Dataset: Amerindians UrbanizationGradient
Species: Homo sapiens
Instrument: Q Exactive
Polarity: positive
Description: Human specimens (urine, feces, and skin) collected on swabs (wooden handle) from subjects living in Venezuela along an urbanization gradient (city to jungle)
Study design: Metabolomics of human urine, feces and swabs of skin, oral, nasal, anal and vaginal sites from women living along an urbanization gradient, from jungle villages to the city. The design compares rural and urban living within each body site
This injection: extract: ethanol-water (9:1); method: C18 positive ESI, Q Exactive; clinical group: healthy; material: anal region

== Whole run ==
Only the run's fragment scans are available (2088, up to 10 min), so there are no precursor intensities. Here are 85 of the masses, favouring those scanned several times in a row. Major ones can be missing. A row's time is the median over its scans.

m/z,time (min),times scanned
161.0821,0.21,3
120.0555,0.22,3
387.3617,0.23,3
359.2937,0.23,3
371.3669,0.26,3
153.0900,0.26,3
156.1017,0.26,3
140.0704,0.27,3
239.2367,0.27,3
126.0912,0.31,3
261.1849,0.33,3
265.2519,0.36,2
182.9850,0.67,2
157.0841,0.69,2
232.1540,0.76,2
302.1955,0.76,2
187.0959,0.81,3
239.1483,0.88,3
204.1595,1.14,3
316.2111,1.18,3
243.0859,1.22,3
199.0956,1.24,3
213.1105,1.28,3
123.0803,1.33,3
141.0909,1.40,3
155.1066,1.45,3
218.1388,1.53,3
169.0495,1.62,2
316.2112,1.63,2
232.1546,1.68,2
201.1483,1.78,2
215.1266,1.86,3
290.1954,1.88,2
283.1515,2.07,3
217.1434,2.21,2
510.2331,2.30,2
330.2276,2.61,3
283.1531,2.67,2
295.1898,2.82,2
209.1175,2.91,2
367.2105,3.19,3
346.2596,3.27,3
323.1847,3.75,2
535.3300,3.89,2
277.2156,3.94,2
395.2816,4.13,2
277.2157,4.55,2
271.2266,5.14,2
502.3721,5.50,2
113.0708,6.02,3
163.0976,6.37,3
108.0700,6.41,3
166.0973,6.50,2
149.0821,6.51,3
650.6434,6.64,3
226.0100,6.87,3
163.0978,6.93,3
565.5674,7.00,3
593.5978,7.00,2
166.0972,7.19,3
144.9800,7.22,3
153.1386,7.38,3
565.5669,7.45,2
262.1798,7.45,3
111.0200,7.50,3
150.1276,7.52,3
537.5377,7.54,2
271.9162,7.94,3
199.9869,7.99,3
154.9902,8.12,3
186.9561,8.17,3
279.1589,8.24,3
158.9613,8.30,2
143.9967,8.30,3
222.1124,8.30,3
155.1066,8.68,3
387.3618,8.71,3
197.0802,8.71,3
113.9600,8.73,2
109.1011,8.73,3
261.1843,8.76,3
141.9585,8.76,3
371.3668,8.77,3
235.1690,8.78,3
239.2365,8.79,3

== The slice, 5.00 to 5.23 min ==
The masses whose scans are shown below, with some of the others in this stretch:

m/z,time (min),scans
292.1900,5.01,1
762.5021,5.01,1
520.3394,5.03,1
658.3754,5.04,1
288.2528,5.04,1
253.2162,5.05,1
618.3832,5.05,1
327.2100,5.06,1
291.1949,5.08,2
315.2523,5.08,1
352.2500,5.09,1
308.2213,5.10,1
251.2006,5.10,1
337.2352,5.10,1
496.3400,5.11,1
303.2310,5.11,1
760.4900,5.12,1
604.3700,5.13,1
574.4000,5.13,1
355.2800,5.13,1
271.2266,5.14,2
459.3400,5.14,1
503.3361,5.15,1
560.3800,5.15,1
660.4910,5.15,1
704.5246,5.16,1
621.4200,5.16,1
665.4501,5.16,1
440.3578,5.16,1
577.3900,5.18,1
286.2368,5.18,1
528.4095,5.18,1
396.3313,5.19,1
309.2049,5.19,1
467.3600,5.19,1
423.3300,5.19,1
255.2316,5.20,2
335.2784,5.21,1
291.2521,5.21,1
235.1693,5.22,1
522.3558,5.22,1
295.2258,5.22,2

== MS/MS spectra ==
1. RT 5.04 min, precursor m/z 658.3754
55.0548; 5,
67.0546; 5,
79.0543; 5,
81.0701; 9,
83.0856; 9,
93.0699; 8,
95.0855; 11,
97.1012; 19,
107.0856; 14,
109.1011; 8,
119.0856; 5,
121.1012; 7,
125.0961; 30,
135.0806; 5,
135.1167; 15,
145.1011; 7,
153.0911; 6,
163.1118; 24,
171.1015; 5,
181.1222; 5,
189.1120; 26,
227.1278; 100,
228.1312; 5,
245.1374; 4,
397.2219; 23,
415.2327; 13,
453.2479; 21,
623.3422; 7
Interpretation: Low-mass fragments fit 145.1011 C11H13+, 135.1167 C10H15+, 119.0856 C9H11+, 109.1011 C8H13+, 107.0856 C8H11+, 97.1012 C7H13+, 95.0855 C7H11+, 93.0699 C7H9+, 83.0856 C6H11+, 81.0701 C6H9+, 67.0546 C5H7+, 55.0548 C4H7+. Candidate ion formulas, none certain: C33H56NO12+, score 0.08.

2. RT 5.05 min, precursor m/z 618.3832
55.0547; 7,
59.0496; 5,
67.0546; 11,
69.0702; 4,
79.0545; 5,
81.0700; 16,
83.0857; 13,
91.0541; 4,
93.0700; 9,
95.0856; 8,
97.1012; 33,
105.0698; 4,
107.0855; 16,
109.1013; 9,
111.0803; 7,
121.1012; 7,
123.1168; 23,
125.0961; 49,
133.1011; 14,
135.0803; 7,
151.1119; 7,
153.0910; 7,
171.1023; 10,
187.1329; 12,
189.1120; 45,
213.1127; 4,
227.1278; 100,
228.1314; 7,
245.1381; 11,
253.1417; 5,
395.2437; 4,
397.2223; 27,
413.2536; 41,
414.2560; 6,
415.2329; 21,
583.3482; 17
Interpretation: Best ion formula, uncertain: C31H56NO11+.
Assigned peaks: 583.3482 C31H51O10+ (loss of H2O + NH3); 415.2329 C21H35O8+; 413.2536 C22H37O7+; 397.2223 C21H33O7+; 395.2437 C22H35O6+; 245.1381 C12H21O5+; 227.1278 C12H19O4+; 213.1127 C11H17O4+; 189.1120 C9H17O4+; 187.1329 C10H19O3+; 171.1023 C9H15O3+; 153.0910 C9H13O2+; 151.1119 C10H15O+; 135.0803 C9H11O+; 123.1168 C9H15+; 111.0803 C7H11O+; 109.1013 C8H13+; 107.0855 C8H11+; 105.0698 C8H9+; 97.1012 C7H13+; 95.0856 C7H11+; 93.0700 C7H9+; 91.0541 C7H7+; 83.0857 C6H11+; 81.0700 C6H9+; 79.0545 C6H7+; 69.0702 C5H9+; 67.0546 C5H7+; 59.0496 C3H7O+; 55.0547 C4H7+

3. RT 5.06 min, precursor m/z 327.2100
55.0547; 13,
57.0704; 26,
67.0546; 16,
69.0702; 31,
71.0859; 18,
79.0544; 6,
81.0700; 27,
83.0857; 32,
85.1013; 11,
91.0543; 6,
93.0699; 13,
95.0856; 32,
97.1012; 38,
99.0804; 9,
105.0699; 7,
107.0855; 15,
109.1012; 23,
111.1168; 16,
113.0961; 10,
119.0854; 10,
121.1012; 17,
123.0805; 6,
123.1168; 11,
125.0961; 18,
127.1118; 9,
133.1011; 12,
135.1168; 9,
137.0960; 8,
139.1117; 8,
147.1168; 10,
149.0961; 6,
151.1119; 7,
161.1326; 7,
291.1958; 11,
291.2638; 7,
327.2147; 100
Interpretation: Candidate ion formulas, none certain: C25H27+, score 0.60; C17H31N2O2S+, score 0.38. Under C25H27+: peaks explained: 161.1326 C12H17+, 147.1168 C11H15+, 135.1168 C10H15+, 123.1168 C9H15+, 119.0854 C9H11+, 111.1168 C8H15+, 109.1012 C8H13+, 107.0855 C8H11+, 105.0699 C8H9+, 97.1012 C7H13+, 95.0856 C7H11+, 93.0699 C7H9+, 91.0543 C7H7+, 85.1013 C6H13+, 83.0857 C6H11+, 81.0700 C6H9+, 79.0544 C6H7+, 71.0859 C5H11+, 69.0702 C5H9+, 67.0546 C5H7+, 57.0704 C4H9+, 55.0547 C4H7+.

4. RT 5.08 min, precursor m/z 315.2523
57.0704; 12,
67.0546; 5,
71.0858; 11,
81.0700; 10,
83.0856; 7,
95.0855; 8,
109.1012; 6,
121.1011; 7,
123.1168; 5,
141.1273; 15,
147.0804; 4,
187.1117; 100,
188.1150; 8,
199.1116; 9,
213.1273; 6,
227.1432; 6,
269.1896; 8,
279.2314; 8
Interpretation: Ion C18H35O4+, likely [M+H]+ of C18H34O4; structure open. Much of the strong signal is not assigned to this ion.

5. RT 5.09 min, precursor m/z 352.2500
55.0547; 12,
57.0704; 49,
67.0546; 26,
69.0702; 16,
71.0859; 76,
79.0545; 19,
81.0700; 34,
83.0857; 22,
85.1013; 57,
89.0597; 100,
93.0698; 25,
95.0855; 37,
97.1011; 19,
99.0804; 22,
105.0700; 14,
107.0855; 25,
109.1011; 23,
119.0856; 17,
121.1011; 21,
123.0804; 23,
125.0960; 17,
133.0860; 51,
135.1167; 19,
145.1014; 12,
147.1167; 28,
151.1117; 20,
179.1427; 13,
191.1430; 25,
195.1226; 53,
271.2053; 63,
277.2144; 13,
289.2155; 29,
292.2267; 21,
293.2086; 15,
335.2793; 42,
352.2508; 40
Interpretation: Best ion formula, uncertain: C20H34NO4+. (p = 0.63).
Assigned peaks: 352.2508 precursor; 292.2267 C18H30NO2+ (loss of C2H4O2); 289.2155 C19H29O2+ (loss of CH5NO2); 271.2053 C19H27O+; 191.1430 C13H19O+ (loss of C7H15NO3); 179.1427 C12H19O+ (loss of C8H15NO3); 151.1117 C10H15O+; 147.1167 C11H15+; 145.1014 C11H13+; 135.1167 C10H15+; 119.0856 C9H11+; 109.1011 C8H13+; 107.0855 C8H11+; 105.0700 C8H9+; 99.0804 C6H11O+; 97.1011 C7H13+; 95.0855 C7H11+; 93.0698 C7H9+; 85.1013 C6H13+; 83.0857 C6H11+; 81.0700 C6H9+; 79.0545 C6H7+; 71.0859 C5H11+; 69.0702 C5H9+; 67.0546 C5H7+; 57.0704 C4H9+; 55.0547 C4H7+

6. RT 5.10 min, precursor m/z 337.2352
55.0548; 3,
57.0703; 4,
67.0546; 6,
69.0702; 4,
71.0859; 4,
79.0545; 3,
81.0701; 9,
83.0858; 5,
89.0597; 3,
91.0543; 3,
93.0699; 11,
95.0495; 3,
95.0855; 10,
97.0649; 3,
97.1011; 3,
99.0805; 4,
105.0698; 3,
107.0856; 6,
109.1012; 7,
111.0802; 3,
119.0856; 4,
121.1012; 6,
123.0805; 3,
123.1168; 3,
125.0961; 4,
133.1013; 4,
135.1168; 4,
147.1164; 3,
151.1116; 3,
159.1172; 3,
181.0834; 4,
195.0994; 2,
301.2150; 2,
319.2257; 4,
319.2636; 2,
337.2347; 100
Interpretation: Elutes with scan 4, and together they fit one molecule, C18H34O4, as [M+H]+ there and [M+Na]+ here. A weak lead: FA 18:1;O2, C18H34O4, [M+Na]+. (p = 0.53).
Assigned peaks: 337.2347 precursor; 319.2257 C18H32NaO3+ (loss of H2O); 195.0994 C9H16NaO3+ (loss of C9H18O); 181.0834 C8H14NaO3+ (loss of C10H20O); 159.1172 C12H15+; 151.1116 C10H15O+; 147.1164 C11H15+; 135.1168 C10H15+; 123.1168 C9H15+; 119.0856 C9H11+; 111.0802 C7H11O+; 109.1012 C8H13+; 107.0856 C8H11+; 105.0698 C8H9+; 99.0805 C6H11O+; 97.1011 C7H13+; 97.0649 C6H9O+; 95.0855 C7H11+; 95.0495 C6H7O+; 93.0699 C7H9+; 91.0543 C7H7+; 83.0858 C6H11+; 81.0701 C6H9+; 79.0545 C6H7+; 71.0859 C5H11+; 69.0702 C5H9+; 67.0546 C5H7+; 57.0703 C4H9+; 55.0548 C4H7+

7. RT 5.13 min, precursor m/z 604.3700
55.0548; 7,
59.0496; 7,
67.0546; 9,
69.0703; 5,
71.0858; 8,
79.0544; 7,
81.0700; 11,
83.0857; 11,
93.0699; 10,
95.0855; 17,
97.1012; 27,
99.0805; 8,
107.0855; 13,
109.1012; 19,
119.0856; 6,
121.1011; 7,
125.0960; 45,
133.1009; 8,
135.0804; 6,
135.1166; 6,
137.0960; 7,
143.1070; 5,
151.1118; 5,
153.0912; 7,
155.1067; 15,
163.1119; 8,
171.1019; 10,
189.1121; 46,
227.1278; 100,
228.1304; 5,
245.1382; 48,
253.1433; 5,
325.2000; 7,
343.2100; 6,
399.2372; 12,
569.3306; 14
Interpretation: Best ion formula, uncertain: C30H54NO11+.
Assigned peaks: 569.3306 C30H49O10+ (loss of H2O + NH3); 399.2372 C21H35O7+; 343.2100 C18H31O6+; 325.2000 C18H29O5+; 253.1433 C14H21O4+; 245.1382 C12H21O5+; 227.1278 C12H19O4+; 189.1121 C9H17O4+; 171.1019 C9H15O3+; 163.1119 C11H15O+; 155.1067 C9H15O2+; 153.0912 C9H13O2+; 151.1118 C10H15O+; 143.1070 C8H15O2+; 137.0960 C9H13O+; 135.1166 C10H15+; 135.0804 C9H11O+; 119.0856 C9H11+; 109.1012 C8H13+; 107.0855 C8H11+; 99.0805 C6H11O+; 97.1012 C7H13+; 95.0855 C7H11+; 93.0699 C7H9+; 83.0857 C6H11+; 81.0700 C6H9+; 79.0544 C6H7+; 71.0858 C5H11+; 69.0703 C5H9+; 67.0546 C5H7+; 59.0496 C3H7O+; 55.0548 C4H7+

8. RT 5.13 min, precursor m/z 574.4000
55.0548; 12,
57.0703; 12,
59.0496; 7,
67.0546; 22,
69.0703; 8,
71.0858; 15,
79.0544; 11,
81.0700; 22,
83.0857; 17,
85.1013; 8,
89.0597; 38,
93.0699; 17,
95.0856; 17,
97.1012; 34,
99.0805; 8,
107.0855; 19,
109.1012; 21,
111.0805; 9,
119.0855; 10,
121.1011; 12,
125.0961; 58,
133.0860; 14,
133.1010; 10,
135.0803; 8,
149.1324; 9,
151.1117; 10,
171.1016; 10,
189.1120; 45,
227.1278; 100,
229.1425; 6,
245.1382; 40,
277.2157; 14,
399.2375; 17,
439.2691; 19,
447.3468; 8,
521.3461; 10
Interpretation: Low-mass fragments fit 149.1324 C11H17+, 119.0855 C9H11+, 109.1012 C8H13+, 107.0855 C8H11+, 97.1012 C7H13+, 95.0856 C7H11+, 93.0699 C7H9+, 89.0597 C4H9O2+, 85.1013 C6H13+, 83.0857 C6H11+, 81.0700 C6H9+, 79.0544 C6H7+, 71.0858 C5H11+, 69.0703 C5H9+, 67.0546 C5H7+, 59.0496 C3H7O+, 57.0703 C4H9+, 55.0548 C4H7+. Often a marker: 89.0597 (polyethylene glycol unit); isomers are possible.

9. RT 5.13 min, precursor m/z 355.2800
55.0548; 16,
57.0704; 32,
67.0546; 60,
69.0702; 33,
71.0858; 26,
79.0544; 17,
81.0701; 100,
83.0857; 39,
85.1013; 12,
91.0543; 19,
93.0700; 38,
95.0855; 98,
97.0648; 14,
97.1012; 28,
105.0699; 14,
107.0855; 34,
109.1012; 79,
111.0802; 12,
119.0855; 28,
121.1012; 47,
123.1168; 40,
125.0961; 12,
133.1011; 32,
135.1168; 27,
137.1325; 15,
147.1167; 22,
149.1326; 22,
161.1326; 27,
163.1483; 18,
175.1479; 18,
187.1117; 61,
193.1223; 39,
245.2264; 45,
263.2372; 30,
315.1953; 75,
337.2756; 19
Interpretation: Best ion formula, uncertain: C19H40NaO4+. Another ion of the same compound would help confirm this. (p = 0.55).
Assigned peaks: 263.2372 C18H31O+; 245.2264 C18H29+; 175.1479 C13H19+; 163.1483 C12H19+; 161.1326 C12H17+; 149.1326 C11H17+; 147.1167 C11H15+; 137.1325 C10H17+; 135.1168 C10H15+; 123.1168 C9H15+; 119.0855 C9H11+; 111.0802 C7H11O+; 109.1012 C8H13+; 107.0855 C8H11+; 105.0699 C8H9+; 97.1012 C7H13+; 97.0648 C6H9O+; 95.0855 C7H11+; 93.0700 C7H9+; 91.0543 C7H7+; 85.1013 C6H13+; 83.0857 C6H11+; 81.0701 C6H9+; 79.0544 C6H7+; 71.0858 C5H11+; 69.0702 C5H9+; 67.0546 C5H7+; 57.0704 C4H9+; 55.0548 C4H7+

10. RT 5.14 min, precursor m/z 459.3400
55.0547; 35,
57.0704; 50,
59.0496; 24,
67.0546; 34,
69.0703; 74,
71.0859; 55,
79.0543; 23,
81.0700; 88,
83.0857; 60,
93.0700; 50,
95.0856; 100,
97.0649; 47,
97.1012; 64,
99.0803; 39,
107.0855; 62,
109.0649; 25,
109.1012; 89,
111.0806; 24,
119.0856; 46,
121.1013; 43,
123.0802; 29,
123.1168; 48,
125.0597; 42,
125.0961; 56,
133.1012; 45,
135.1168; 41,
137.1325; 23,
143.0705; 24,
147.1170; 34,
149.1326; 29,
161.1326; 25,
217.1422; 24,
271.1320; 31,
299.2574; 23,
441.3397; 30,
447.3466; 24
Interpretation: Low-mass fragments fit 161.1326 C12H17+, 149.1326 C11H17+, 147.1170 C11H15+, 137.1325 C10H17+, 135.1168 C10H15+, 123.1168 C9H15+, 119.0856 C9H11+, 109.1012 C8H13+, 107.0855 C8H11+, 97.1012 C7H13+, 95.0856 C7H11+, 93.0700 C7H9+, 83.0857 C6H11+, 81.0700 C6H9+, 79.0543 C6H7+, 71.0859 C5H11+, 69.0703 C5H9+, 67.0546 C5H7+, 59.0496 C3H7O+, 57.0704 C4H9+, 55.0547 C4H7+.

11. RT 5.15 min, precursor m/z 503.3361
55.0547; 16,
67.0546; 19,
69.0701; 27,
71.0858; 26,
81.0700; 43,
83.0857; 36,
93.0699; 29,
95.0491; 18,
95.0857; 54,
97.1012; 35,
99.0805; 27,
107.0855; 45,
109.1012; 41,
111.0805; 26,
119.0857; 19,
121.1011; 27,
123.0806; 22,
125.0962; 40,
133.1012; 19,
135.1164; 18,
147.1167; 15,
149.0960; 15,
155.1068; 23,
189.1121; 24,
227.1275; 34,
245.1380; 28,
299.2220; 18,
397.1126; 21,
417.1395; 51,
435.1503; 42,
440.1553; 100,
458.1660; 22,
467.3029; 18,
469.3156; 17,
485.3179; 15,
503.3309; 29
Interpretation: The ion is C30H47O6+. A better scan would help confirm this. (p = 0.96).
Assigned peaks: 503.3309 precursor; 299.2220 C17H31O4+; 245.1380 C12H21O5+; 227.1275 C12H19O4+; 189.1121 C9H17O4+; 155.1068 C9H15O2+; 149.0960 C10H13O+; 147.1167 C11H15+; 135.1164 C10H15+; 119.0857 C9H11+; 111.0805 C7H11O+; 109.1012 C8H13+; 107.0855 C8H11+; 99.0805 C6H11O+; 97.1012 C7H13+; 95.0857 C7H11+; 95.0491 C6H7O+; 93.0699 C7H9+; 83.0857 C6H11+; 81.0700 C6H9+; 71.0858 C5H11+; 69.0701 C5H9+; 67.0546 C5H7+; 55.0547 C4H7+

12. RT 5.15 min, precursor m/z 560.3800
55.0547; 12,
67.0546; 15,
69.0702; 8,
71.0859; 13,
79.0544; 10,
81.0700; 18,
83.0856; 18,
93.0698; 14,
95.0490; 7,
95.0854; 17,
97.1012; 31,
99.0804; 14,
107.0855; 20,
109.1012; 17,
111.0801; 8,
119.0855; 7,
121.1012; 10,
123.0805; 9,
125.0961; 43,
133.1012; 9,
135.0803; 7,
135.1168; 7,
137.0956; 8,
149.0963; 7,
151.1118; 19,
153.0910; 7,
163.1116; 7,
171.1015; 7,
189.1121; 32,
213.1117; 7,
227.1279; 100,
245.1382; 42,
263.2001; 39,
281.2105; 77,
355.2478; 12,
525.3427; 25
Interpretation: Neutral losses: H2O + NH3 to 525.3427. Low-mass fragments fit 135.1168 C10H15+, 119.0855 C9H11+, 109.1012 C8H13+, 107.0855 C8H11+, 97.1012 C7H13+, 95.0854 C7H11+, 93.0698 C7H9+, 83.0856 C6H11+, 81.0700 C6H9+, 79.0544 C6H7+, 71.0859 C5H11+, 69.0702 C5H9+, 67.0546 C5H7+, 55.0547 C4H7+. Candidate ion formulas, none certain: C29H54NO9+, score 0.39.

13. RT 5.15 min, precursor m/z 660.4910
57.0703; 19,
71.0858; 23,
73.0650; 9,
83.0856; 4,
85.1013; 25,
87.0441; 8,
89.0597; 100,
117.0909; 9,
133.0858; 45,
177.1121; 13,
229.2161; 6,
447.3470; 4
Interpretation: [M+NH4]+ of C32H66O12; a weak lead is CCCCCCCCCCOCCOCCOCCOCCOCCOCCOCCOCCOCCOCCOCCO or something close to it. (p = 0.60). Class: Organooxygen compounds.
Assigned peaks: 229.2161 C14H29O2+; 177.1121 C8H17O4+; 117.0909 C6H13O2+; 89.0597 C4H9O2+; 87.0441 C4H7O2+; 85.1013 C6H13+; 83.0856 C6H11+; 73.0650 C4H9O+; 71.0858 C5H11+; 57.0703 C4H9+

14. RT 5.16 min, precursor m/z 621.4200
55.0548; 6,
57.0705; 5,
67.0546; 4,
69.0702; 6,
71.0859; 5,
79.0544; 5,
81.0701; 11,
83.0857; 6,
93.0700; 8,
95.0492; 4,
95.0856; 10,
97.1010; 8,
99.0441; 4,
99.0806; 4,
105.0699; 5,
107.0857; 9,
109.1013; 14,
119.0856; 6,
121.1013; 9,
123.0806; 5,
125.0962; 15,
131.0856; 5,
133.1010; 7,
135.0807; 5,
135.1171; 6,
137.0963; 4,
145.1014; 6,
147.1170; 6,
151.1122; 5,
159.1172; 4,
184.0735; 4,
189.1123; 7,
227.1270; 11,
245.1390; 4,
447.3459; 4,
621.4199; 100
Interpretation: Ion C30H62NaO11+, likely [M+Na]+ of C30H62O11; structure open. Another ion of the same compound would help confirm this. (p = 0.82).
Assigned peaks: 621.4199 precursor; 447.3459 C28H47O4+; 245.1390 C12H21O5+; 227.1270 C12H19O4+; 189.1123 C9H17O4+; 159.1172 C12H15+; 151.1122 C10H15O+; 147.1170 C11H15+; 145.1014 C11H13+; 137.0963 C9H13O+; 135.1171 C10H15+; 135.0807 C9H11O+; 131.0856 C10H11+; 119.0856 C9H11+; 109.1013 C8H13+; 107.0857 C8H11+; 105.0699 C8H9+; 99.0806 C6H11O+; 99.0441 C5H7O2+; 97.1010 C7H13+; 95.0856 C7H11+; 95.0492 C6H7O+; 93.0700 C7H9+; 83.0857 C6H11+; 81.0701 C6H9+; 79.0544 C6H7+; 71.0859 C5H11+; 69.0702 C5H9+; 67.0546 C5H7+; 57.0705 C4H9+; 55.0548 C4H7+

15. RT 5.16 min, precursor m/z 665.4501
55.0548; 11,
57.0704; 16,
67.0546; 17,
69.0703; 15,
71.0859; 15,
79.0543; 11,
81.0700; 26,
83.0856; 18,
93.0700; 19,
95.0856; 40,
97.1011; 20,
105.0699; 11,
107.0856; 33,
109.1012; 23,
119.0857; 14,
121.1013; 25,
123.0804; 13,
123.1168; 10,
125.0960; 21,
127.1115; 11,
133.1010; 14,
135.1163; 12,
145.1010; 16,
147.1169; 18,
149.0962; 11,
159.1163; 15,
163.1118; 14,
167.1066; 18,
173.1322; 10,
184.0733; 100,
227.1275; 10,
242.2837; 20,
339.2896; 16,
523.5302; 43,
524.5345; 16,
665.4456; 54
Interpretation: Appears at about the same time as scan 13, and together they fit one molecule, C32H66O12, as [M+NH4]+ there and [M+Na]+ here. Going by this scan only: Low-mass fragments fit 173.1322 C13H17+, 159.1163 C12H15+, 147.1169 C11H15+, 145.1010 C11H13+, 135.1163 C10H15+, 123.1168 C9H15+, 119.0857 C9H11+, 109.1012 C8H13+, 107.0856 C8H11+, 105.0699 C8H9+, 97.1011 C7H13+, 95.0856 C7H11+, 93.0700 C7H9+, 83.0856 C6H11+, 81.0700 C6H9+, 79.0543 C6H7+, 71.0859 C5H11+, 69.0703 C5H9+, 67.0546 C5H7+, 57.0704 C4H9+, 55.0548 C4H7+.

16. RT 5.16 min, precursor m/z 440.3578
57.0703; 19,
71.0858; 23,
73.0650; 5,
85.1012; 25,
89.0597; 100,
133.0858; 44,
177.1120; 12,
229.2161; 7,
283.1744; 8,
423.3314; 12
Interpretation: [M+NH4]+ of C22H46O7; a weak lead is CCCCCCCCCCOCCOCCOCCOCCOCCOCCO or something close to it. (p = 0.64). Class: Organooxygen compounds.
Assigned peaks: 423.3314 C22H47O7+ (loss of NH3); 283.1744 C12H27O7+ (loss of C10H23N); 229.2161 C14H29O2+; 177.1120 C8H17O4+; 89.0597 C4H9O2+; 85.1012 C6H13+; 73.0650 C4H9O+; 71.0858 C5H11+; 57.0703 C4H9+

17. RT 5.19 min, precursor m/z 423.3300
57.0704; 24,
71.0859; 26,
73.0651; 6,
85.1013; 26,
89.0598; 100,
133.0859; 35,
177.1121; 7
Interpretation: Appears at about the same time as scan 16, and together they fit one molecule, C22H46O7, as [M+NH4]+ there and [M+H]+ here. [M+H]+ of C22H46O7; a weak lead is CCCCCCCCCCOCCOCCOCCOCCOCCOCCO or something close to it. (p = 0.60). Class: Organooxygen compounds.
Assigned peaks: 177.1121 C8H17O4+; 89.0598 C4H9O2+; 85.1013 C6H13+; 73.0651 C4H9O+; 71.0859 C5H11+; 57.0704 C4H9+

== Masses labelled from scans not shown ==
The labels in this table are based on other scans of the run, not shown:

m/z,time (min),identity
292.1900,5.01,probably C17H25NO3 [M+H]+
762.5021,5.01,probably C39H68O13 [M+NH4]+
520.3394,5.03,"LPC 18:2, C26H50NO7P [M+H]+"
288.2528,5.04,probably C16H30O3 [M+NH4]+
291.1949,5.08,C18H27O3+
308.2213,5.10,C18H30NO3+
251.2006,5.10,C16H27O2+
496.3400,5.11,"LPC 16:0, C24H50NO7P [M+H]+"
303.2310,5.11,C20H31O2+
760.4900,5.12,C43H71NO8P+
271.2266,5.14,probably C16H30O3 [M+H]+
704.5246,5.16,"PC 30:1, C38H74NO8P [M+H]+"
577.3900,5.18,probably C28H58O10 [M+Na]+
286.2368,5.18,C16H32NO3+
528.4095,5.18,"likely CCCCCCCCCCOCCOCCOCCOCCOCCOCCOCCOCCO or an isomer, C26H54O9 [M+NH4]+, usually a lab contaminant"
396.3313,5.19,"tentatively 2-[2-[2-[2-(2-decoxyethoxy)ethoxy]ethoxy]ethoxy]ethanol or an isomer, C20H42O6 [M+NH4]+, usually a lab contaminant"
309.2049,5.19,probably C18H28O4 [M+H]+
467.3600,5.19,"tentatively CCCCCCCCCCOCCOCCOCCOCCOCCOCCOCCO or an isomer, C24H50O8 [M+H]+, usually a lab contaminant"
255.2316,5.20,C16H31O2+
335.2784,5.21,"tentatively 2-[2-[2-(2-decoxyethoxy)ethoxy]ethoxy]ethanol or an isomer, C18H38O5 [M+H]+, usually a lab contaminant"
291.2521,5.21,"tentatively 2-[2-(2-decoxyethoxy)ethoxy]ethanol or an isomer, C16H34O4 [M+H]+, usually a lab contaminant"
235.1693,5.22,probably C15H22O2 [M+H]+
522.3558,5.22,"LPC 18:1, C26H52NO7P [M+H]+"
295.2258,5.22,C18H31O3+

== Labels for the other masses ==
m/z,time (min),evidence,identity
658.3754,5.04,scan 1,unlabelled
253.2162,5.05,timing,probably [M+H-H2O]+ of the molecule that gives 288.2528 (C16H30O3)
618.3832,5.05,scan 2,tentatively C31H56NO11+
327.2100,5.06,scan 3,unlabelled
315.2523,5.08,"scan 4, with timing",probably [M+H]+ of the molecule that gives 337.2352 (tentatively FA 18:1;O2)
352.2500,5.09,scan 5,tentatively C20H34NO4+
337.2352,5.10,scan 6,"tentatively FA 18:1;O2, C18H34O4 [M+Na]+"
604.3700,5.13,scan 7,tentatively C30H54NO11+
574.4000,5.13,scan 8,unlabelled
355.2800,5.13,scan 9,tentatively C19H40NaO4+
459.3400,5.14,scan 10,unlabelled
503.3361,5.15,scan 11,probably C30H47O6+
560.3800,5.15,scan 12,unlabelled
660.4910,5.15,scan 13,"tentatively CCCCCCCCCCOCCOCCOCCOCCOCCOCCOCCOCCOCCOCCOCCO or an isomer, C32H66O12 [M+NH4]+, usually a lab contaminant"
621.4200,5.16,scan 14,probably C30H62O11 [M+Na]+
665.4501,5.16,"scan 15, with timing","probably [M+Na]+ of the molecule that gives 660.4910 (tentatively CCCCCCCCCCOCCOCCOCCOCCOCCOCCOCCOCCOCCOCCOCCO or an isomer), usually a lab contaminant"
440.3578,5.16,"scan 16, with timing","probably [M+NH4]+ of the molecule that gives 423.3300 (tentatively CCCCCCCCCCOCCOCCOCCOCCOCCOCCO or an isomer), usually a lab contaminant"
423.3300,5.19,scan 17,"tentatively CCCCCCCCCCOCCOCCOCCOCCOCCOCCO or an isomer, C22H46O7 [M+H]+, usually a lab contaminant"

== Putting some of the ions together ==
- At 5.04 min, 2 masses probably come from one molecule, C16H30O3: 288.2528 [M+NH4]+ and 253.2162 [M+H-H2O]+.
- At 5.10 min, 2 masses probably come from one molecule, tentatively FA 18:1;O2 (C18H34O4): 337.2352 [M+Na]+ and 315.2523 [M+H]+.
- At 5.15 min, 2 masses probably come from one molecule, tentatively CCCCCCCCCCOCCOCCOCCOCCOCCOCCOCCOCCOCCOCCOCCO or an isomer (C32H66O12), usually a lab contaminant: 660.4910 [M+NH4]+ and 665.4501 [M+Na]+.
- At 5.19 min, 2 masses probably come from one molecule, tentatively CCCCCCCCCCOCCOCCOCCOCCOCCOCCO or an isomer (C22H46O7), usually a lab contaminant: 423.3300 [M+H]+ and 440.3578 [M+NH4]+.